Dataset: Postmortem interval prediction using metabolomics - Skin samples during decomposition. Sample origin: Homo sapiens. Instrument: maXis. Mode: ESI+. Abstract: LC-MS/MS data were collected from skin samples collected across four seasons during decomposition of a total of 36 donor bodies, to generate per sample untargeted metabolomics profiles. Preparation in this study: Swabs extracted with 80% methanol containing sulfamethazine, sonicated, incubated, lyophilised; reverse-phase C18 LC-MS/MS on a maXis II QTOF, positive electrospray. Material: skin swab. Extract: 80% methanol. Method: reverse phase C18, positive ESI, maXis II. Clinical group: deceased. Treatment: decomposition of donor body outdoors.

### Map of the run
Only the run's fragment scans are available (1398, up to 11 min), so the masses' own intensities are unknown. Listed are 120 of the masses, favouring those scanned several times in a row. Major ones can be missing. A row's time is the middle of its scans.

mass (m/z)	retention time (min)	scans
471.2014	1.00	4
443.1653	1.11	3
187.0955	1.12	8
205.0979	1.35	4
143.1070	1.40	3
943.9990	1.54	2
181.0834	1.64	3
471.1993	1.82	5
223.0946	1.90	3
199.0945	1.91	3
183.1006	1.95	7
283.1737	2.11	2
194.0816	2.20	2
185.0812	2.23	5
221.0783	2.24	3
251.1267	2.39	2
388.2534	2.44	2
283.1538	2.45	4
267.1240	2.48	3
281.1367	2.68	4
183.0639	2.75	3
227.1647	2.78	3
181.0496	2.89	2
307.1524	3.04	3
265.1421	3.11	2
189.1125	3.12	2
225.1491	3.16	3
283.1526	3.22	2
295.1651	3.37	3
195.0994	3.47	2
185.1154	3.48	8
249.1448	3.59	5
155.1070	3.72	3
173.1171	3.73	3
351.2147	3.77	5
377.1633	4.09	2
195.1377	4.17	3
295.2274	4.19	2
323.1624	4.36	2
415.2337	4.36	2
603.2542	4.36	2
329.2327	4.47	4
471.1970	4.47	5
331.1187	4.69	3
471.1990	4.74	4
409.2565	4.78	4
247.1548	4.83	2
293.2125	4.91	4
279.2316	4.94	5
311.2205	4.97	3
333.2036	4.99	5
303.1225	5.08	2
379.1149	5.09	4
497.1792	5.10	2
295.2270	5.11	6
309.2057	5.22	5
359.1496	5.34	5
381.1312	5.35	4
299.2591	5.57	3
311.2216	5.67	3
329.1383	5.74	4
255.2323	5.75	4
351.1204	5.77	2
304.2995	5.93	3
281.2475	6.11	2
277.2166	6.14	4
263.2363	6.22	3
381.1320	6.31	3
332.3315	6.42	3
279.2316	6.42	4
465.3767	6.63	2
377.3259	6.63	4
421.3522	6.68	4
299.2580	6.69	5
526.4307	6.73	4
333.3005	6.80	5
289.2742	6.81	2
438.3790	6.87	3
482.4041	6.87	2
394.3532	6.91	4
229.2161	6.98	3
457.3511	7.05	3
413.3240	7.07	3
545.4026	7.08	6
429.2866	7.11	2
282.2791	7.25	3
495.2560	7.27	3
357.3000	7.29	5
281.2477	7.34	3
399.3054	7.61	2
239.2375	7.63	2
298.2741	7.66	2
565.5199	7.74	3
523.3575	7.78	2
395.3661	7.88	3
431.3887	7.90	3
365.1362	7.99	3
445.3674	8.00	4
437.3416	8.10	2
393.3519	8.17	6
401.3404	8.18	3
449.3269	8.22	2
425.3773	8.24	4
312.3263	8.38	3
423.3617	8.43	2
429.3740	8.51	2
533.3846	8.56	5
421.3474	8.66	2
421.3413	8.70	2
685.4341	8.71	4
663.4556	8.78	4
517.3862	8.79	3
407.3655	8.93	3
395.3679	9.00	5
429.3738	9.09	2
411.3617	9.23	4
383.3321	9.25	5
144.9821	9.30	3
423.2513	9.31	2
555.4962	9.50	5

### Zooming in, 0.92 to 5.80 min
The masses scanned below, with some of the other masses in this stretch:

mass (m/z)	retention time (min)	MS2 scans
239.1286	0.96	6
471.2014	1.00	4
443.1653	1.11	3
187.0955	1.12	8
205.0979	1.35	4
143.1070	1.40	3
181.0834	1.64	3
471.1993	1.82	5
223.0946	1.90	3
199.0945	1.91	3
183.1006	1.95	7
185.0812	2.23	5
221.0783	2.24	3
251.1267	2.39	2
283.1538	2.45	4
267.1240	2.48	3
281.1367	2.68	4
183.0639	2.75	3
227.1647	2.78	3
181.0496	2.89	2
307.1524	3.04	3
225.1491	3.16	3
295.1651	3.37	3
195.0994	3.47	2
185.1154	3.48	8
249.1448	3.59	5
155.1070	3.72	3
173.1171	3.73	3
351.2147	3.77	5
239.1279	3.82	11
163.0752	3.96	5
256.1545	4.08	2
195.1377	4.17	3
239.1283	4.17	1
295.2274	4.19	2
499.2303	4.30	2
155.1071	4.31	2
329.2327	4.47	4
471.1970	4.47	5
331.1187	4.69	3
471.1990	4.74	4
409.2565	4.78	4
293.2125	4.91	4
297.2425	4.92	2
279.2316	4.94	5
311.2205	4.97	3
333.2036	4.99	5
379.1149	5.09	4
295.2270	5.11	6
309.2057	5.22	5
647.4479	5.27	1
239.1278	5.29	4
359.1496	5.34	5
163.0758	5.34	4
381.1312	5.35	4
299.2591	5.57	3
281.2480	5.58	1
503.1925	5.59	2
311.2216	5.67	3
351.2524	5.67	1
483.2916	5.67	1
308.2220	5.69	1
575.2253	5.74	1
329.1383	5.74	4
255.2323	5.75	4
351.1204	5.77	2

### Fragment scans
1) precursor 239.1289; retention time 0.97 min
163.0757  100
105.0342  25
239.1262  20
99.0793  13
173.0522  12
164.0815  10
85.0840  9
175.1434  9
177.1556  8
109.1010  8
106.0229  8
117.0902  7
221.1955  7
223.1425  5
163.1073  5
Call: Ion C13H19O4+, likely [M+H]+ of C13H18O4; structure open. Class: Benzene and substituted derivatives.
Annotated peaks: 99.0793 = C6H11O+; 105.0342 = C7H5O+; 109.1010 = C8H13+; 117.0902 = C6H13O2+; 163.0757 = C10H11O2+ (C3H8O2 lost); 239.1262 = precursor

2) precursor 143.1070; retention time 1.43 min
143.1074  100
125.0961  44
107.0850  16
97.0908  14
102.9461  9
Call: Ion C8H15O2+, likely [M+H]+ of C8H14O2; structure open.
Annotated peaks: 107.0850 = C8H11+ (2 H2O lost); 125.0961 = C8H13O+ (H2O lost); 143.1074 = precursor
Possible structures for C8H14O2 [M+H]+ (probability): 0.32 gamma-Octanolactone, CCCCC1CCC(=O)O1; 0.05 3a-methyl-2,3,5,6,7,7a-hexahydrofuro[3,2-b]pyran, CC12CCOC1CCCO2; 0.05 4-but-3-enyloxolan-3-ol, C=CCCC1COCC1O; 0.58 none of these

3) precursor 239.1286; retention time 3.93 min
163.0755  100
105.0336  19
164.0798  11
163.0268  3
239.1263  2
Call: Ion C13H19O4+, likely [M+H]+ of C13H18O4; structure open. Class: Benzene and substituted derivatives.
Annotated peaks: 105.0336 = C7H5O+; 163.0755 = C10H11O2+ (C3H8O2 lost); 239.1263 = precursor

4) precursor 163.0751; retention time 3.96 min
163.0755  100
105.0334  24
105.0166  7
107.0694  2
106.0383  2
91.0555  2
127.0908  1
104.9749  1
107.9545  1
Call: The ion is C10H11O2+. Possibly formed in the source.
Annotated peaks: 91.0555 = C7H7+ (C3H4O2 lost); 105.0334 = C7H5O+ (C3H6O lost); 163.0755 = precursor

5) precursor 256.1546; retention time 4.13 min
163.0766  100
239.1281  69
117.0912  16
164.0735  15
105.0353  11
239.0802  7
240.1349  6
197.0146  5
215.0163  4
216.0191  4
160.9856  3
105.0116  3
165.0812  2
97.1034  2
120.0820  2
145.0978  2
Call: Ion C13H22NO4+, likely [M+NH4]+ of C13H18O4; structure open. Class: Benzene and substituted derivatives.
Annotated peaks: 105.0353 = C7H5O+; 117.0912 = C6H13O2+; 163.0766 = C10H11O2+; 239.1281 = C13H19O4+ (NH3 lost)

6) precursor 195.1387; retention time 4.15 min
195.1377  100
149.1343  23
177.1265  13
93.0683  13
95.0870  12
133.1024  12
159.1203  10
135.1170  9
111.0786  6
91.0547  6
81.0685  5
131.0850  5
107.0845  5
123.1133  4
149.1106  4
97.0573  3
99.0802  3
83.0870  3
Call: The ion is C12H19O2+.
Annotated peaks: 81.0685 = C6H9+; 83.0870 = C6H11+; 91.0547 = C7H7+; 93.0683 = C7H9+; 95.0870 = C7H11+; 99.0802 = C6H11O+ (C6H8O lost); 107.0845 = C8H11+ (C4H8O2 lost); 131.0850 = C10H11+; 133.1024 = C10H13+ (C2H6O2 lost); 135.1170 = C10H15+ (C2H4O2 lost); 149.1343 = C11H17+ (CH2O2 lost); 177.1265 = C12H17O+ (H2O lost); 195.1377 = precursor

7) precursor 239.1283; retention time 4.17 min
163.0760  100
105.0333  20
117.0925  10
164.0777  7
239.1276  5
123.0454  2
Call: Ion C13H19O4+, likely [M+H]+ of C13H18O4; structure open. Class: Benzene and substituted derivatives.
Annotated peaks: 105.0333 = C7H5O+; 117.0925 = C6H13O2+; 163.0760 = C10H11O2+ (C3H8O2 lost); 239.1276 = precursor

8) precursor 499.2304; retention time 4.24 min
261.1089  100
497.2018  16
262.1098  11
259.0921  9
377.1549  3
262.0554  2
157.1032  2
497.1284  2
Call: The ion is C26H36NaO8+.
Annotated peaks: 259.0921 = C13H16NaO4+; 261.1089 = C13H18NaO4+

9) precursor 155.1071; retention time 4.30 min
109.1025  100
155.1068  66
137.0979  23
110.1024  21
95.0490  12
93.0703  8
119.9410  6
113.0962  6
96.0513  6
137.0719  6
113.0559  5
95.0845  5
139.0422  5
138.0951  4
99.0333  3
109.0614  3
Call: Ion C9H15O2+, likely [M+H]+ of C9H14O2; structure open.
Annotated peaks: 93.0703 = C7H9+ (C2H6O2 lost); 95.0490 = C6H7O+ (C3H8O lost); 95.0845 = C7H11+ (C2H4O2 lost); 109.1025 = C8H13+ (CH2O2 lost); 113.0962 = C7H13O+ (C2H2O lost); 137.0979 = C9H13O+ (H2O lost); 155.1068 = precursor
Possible structures for C9H14O2 [M+H]+ (probability): 0.43 2-nonen-4-olide, CCCCCC1C=CC(=O)O1; 0.05 2-butan-2-yl-2,3-dihydropyran-6-one, CCC(C)C1CC=CC(=O)O1; 0.03 2-butyl-3-methyl-2H-furan-5-one, CCCCC1OC(=O)C=C1C; 0.49 none of these

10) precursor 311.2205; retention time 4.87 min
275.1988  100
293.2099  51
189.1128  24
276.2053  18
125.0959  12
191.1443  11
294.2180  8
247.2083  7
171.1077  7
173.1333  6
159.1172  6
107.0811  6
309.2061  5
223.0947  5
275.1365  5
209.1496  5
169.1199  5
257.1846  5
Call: The ion is C18H31O4+.
Annotated peaks: 125.0959 = C8H13O+; 159.1172 = C12H15+; 189.1128 = C9H17O4+; 191.1443 = C13H19O+; 247.2083 = C17H27O+ (CH2O2 + H2O lost); 275.1988 = C18H27O2+ (2 H2O lost); 293.2099 = C18H29O3+ (H2O lost)

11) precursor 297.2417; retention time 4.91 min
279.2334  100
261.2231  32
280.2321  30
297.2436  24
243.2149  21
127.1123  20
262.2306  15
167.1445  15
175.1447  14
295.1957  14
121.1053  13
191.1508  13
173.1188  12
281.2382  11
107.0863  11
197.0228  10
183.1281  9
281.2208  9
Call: The ion is C18H33O3+.
Annotated peaks: 107.0863 = C8H11+; 127.1123 = C8H15O+; 167.1445 = C11H19O+; 173.1188 = C9H17O3+; 261.2231 = C18H29O+ (2 H2O lost); 279.2334 = C18H31O2+ (H2O lost); 297.2436 = precursor

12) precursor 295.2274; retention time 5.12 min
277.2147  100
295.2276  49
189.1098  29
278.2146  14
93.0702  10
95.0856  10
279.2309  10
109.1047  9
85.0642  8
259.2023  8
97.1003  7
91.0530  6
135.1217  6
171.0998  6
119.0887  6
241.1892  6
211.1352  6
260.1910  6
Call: The ion is C18H31O3+.
Annotated peaks: 85.0642 = C5H9O+; 91.0530 = C7H7+; 93.0702 = C7H9+; 95.0856 = C7H11+; 97.1003 = C7H13+; 171.0998 = C9H15O3+; 211.1352 = C12H19O3+ (C6H12 lost); 277.2147 = C18H29O2+ (H2O lost); 295.2276 = precursor

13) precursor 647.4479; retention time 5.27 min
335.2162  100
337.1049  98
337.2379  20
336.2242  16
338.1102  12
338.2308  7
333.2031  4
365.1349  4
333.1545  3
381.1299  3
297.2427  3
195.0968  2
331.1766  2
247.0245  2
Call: The ion is C36H64NaO8+.
Annotated peaks: 335.2162 = C18H32NaO4+

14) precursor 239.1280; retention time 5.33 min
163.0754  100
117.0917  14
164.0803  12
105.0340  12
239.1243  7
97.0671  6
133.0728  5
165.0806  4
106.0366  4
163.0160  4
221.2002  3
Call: Ion C13H19O4+, likely [M+H]+ of C13H18O4; structure open.
Annotated peaks: 105.0340 = C7H5O+; 117.0917 = C6H13O2+; 163.0754 = C10H11O2+ (C3H8O2 lost)

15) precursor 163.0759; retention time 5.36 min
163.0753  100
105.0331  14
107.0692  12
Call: The ion is C10H11O2+.
Annotated peaks: 105.0331 = C7H5O+ (C3H6O lost); 163.0753 = precursor
Possible structures (probability): 0.05 Benzoylacetone, CC(=O)CC(=O)c1ccccc1 as [M+H]+; 0.05 Allyl benzoate, C=CCOC(=O)c1ccccc1 as [M+H]+; 0.04 3-hydroxypropyl benzoate, O=C(OCCCO)c1ccccc1 as [M+H-H2O]+; 0.86 none of these

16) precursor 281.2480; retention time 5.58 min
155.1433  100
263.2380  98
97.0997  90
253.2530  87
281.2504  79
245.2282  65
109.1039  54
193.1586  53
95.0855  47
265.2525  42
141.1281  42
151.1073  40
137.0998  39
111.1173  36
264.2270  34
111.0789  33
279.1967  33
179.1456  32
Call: The ion is C18H33O2+.
Annotated peaks: 95.0855 = C7H11+; 97.0997 = C7H13+; 111.0789 = C7H11O+; 111.1173 = C8H15+; 141.1281 = C9H17O+; 155.1433 = C10H19O+; 193.1586 = C13H21O+ (C5H12O lost); 245.2282 = C18H29+ (2 H2O lost); 253.2530 = C17H33O+ (CO lost); 263.2380 = C18H31O+ (H2O lost); 281.2504 = precursor

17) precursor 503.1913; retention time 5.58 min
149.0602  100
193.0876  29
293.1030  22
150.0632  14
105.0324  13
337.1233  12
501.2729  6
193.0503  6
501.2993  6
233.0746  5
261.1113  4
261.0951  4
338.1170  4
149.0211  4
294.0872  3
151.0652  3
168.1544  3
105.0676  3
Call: Ion C26H31O10+, likely [M+H]+ of C26H30O10; structure open.
Annotated peaks: 105.0324 = C7H5O+; 149.0602 = C9H9O2+; 193.0503 = C10H9O4+; 193.0876 = C11H13O3+; 261.1113 = C15H17O4+; 293.1030 = C15H17O6+; 337.1233 = C24H17O2+
Possible structures for C26H30O10 [M+H]+ (probability): 0.22 O=C(CCC(=O)OCCOCCOC(=O)c1ccccc1)OCCOCCOC(=O)c1ccccc1 (in silico); 0.78 none of these

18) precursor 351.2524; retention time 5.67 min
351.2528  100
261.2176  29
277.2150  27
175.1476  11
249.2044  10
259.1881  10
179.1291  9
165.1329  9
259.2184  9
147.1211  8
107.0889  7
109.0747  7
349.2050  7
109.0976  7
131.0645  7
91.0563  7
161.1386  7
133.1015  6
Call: Tentative composition C21H35O4+. A better scan would help confirm this.

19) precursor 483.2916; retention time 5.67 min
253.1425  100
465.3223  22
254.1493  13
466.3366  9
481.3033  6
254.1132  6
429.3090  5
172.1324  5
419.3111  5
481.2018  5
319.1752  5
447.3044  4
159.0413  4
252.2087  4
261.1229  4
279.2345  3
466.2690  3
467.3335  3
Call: Tentative composition C24H44NaO8+. A better scan would help confirm this.

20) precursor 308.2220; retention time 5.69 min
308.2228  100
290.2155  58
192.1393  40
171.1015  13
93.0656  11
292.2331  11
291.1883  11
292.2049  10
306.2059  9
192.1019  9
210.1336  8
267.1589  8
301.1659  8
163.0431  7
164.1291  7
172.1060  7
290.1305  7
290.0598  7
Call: The ion is C18H30NO3+. A better scan would help confirm this.

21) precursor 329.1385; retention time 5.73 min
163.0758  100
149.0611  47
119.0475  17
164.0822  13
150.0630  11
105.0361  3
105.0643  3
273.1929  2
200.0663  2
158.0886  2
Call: Tentatively 2-(2-benzoyloxyethoxy)ethyl 4-methylbenzoate, Cc1ccc(C(=O)OCCOCCOC(=O)c2ccccc2)cc1 (C19H20O5, [M+H]+). Class: Benzene and substituted derivatives.
Annotated peaks: 119.0475 = C8H7O+; 149.0611 = C9H9O2+; 163.0758 = C10H11O2+
Possible structures for C19H20O5 [M+H]+ (probability): 0.60 2-(2-benzoyloxyethoxy)ethyl 4-methylbenzoate, Cc1ccc(C(=O)OCCOCCOC(=O)c2ccccc2)cc1; 0.40 none of these

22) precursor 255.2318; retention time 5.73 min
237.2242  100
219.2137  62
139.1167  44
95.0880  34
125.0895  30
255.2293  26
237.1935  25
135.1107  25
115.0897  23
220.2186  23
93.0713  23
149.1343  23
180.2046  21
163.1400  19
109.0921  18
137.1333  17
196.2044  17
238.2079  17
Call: Tentative composition C16H31O2+. Some main peaks are unassigned, so the spectrum may be mixed.

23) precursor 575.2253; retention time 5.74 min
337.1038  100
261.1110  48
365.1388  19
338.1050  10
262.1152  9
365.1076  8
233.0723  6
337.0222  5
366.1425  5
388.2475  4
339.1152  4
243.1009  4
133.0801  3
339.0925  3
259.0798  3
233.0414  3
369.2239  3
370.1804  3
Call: Tentative composition C31H36NaO9+.

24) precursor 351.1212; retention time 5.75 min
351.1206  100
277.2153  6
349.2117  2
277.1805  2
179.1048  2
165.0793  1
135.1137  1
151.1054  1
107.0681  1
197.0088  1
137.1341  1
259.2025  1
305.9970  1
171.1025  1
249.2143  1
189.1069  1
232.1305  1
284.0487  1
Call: Comes out with scan 21, and the two masses fit one molecule, C19H20O5, as [M+H]+ there and [M+Na]+ here. So this ion is probably C19H20NaO5+.

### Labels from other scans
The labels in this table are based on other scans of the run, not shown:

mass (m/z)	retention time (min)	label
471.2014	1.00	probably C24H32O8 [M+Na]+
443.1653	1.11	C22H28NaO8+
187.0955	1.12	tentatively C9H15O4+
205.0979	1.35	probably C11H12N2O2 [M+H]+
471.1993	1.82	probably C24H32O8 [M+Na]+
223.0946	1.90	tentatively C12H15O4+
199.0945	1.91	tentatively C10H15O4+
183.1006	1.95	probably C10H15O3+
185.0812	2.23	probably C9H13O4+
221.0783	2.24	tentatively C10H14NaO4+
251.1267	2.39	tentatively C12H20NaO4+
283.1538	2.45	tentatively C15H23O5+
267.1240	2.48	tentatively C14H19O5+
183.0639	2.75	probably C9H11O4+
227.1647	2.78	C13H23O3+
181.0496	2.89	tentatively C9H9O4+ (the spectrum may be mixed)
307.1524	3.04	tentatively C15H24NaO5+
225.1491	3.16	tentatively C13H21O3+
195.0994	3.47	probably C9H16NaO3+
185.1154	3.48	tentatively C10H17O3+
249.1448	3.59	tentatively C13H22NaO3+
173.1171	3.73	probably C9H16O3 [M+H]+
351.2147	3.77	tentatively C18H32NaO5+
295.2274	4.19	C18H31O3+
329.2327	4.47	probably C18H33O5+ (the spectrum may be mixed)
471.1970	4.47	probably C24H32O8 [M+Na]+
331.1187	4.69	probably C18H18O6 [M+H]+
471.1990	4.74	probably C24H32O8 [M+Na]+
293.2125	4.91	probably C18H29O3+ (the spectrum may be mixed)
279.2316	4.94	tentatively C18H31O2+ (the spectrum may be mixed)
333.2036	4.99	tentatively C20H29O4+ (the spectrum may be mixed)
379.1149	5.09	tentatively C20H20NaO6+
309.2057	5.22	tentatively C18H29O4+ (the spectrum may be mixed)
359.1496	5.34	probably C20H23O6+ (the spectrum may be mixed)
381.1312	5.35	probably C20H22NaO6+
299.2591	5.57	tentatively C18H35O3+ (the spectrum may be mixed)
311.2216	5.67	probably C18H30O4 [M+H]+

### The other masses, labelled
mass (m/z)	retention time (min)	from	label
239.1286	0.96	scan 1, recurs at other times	probably C13H18O4 [M+H]+ (perhaps background, or a peak's tail)
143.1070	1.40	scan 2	probably C8H14O2 [M+H]+
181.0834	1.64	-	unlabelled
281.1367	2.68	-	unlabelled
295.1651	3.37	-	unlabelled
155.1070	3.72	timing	probably [M+H-H2O]+ of the molecule that gives 173.1171 (C9H16O3)
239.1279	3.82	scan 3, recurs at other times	probably C13H18O4 [M+H]+ (perhaps background, or a peak's tail)
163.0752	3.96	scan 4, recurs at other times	C10H11O2+ (perhaps background, or a peak's tail)
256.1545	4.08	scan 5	probably C13H18O4 [M+NH4]+
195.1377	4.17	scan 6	C12H19O2+
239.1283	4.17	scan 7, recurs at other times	probably C13H18O4 [M+H]+ (perhaps background, or a peak's tail)
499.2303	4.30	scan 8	C26H36NaO8+
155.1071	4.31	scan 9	probably C9H14O2 [M+H]+
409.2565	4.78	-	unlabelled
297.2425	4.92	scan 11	C18H33O3+
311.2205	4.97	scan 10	C18H31O4+
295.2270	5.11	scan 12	C18H31O3+
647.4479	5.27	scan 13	C36H64NaO8+
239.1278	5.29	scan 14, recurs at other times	probably C13H18O4 [M+H]+ (perhaps background, or a peak's tail)
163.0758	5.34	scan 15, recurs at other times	C10H11O2+ (perhaps background, or a peak's tail)
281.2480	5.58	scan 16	C18H33O2+
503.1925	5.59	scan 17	probably C26H30O10 [M+H]+
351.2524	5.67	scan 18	tentatively C21H35O4+
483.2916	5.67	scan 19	tentatively C24H44NaO8+
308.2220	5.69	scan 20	probably C18H30NO3+
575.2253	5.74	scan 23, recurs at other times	tentatively C31H36NaO9+ (perhaps background, or a peak's tail)
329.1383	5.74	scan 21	tentatively 2-(2-benzoyloxyethoxy)ethyl 4-methylbenzoate, C19H20O5 [M+H]+, usually a lab contaminant
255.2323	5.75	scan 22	tentatively C16H31O2+ (the spectrum may be mixed)
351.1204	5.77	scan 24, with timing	probably [M+Na]+ of the molecule that gives 329.1383 (tentatively 2-(2-benzoyloxyethoxy)ethyl 4-methylbenzoate), usually a lab contaminant

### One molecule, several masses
- At 3.73 min, 2 masses probably come from one molecule, C9H16O3: 173.1171 [M+H]+ and 155.1070 [M+H-H2O]+.
- At 5.74 min, 2 masses probably come from one molecule, tentatively 2-(2-benzoyloxyethoxy)ethyl 4-methylbenzoate (C19H20O5), usually a lab contaminant: 329.1383 [M+H]+ and 351.1204 [M+Na]+.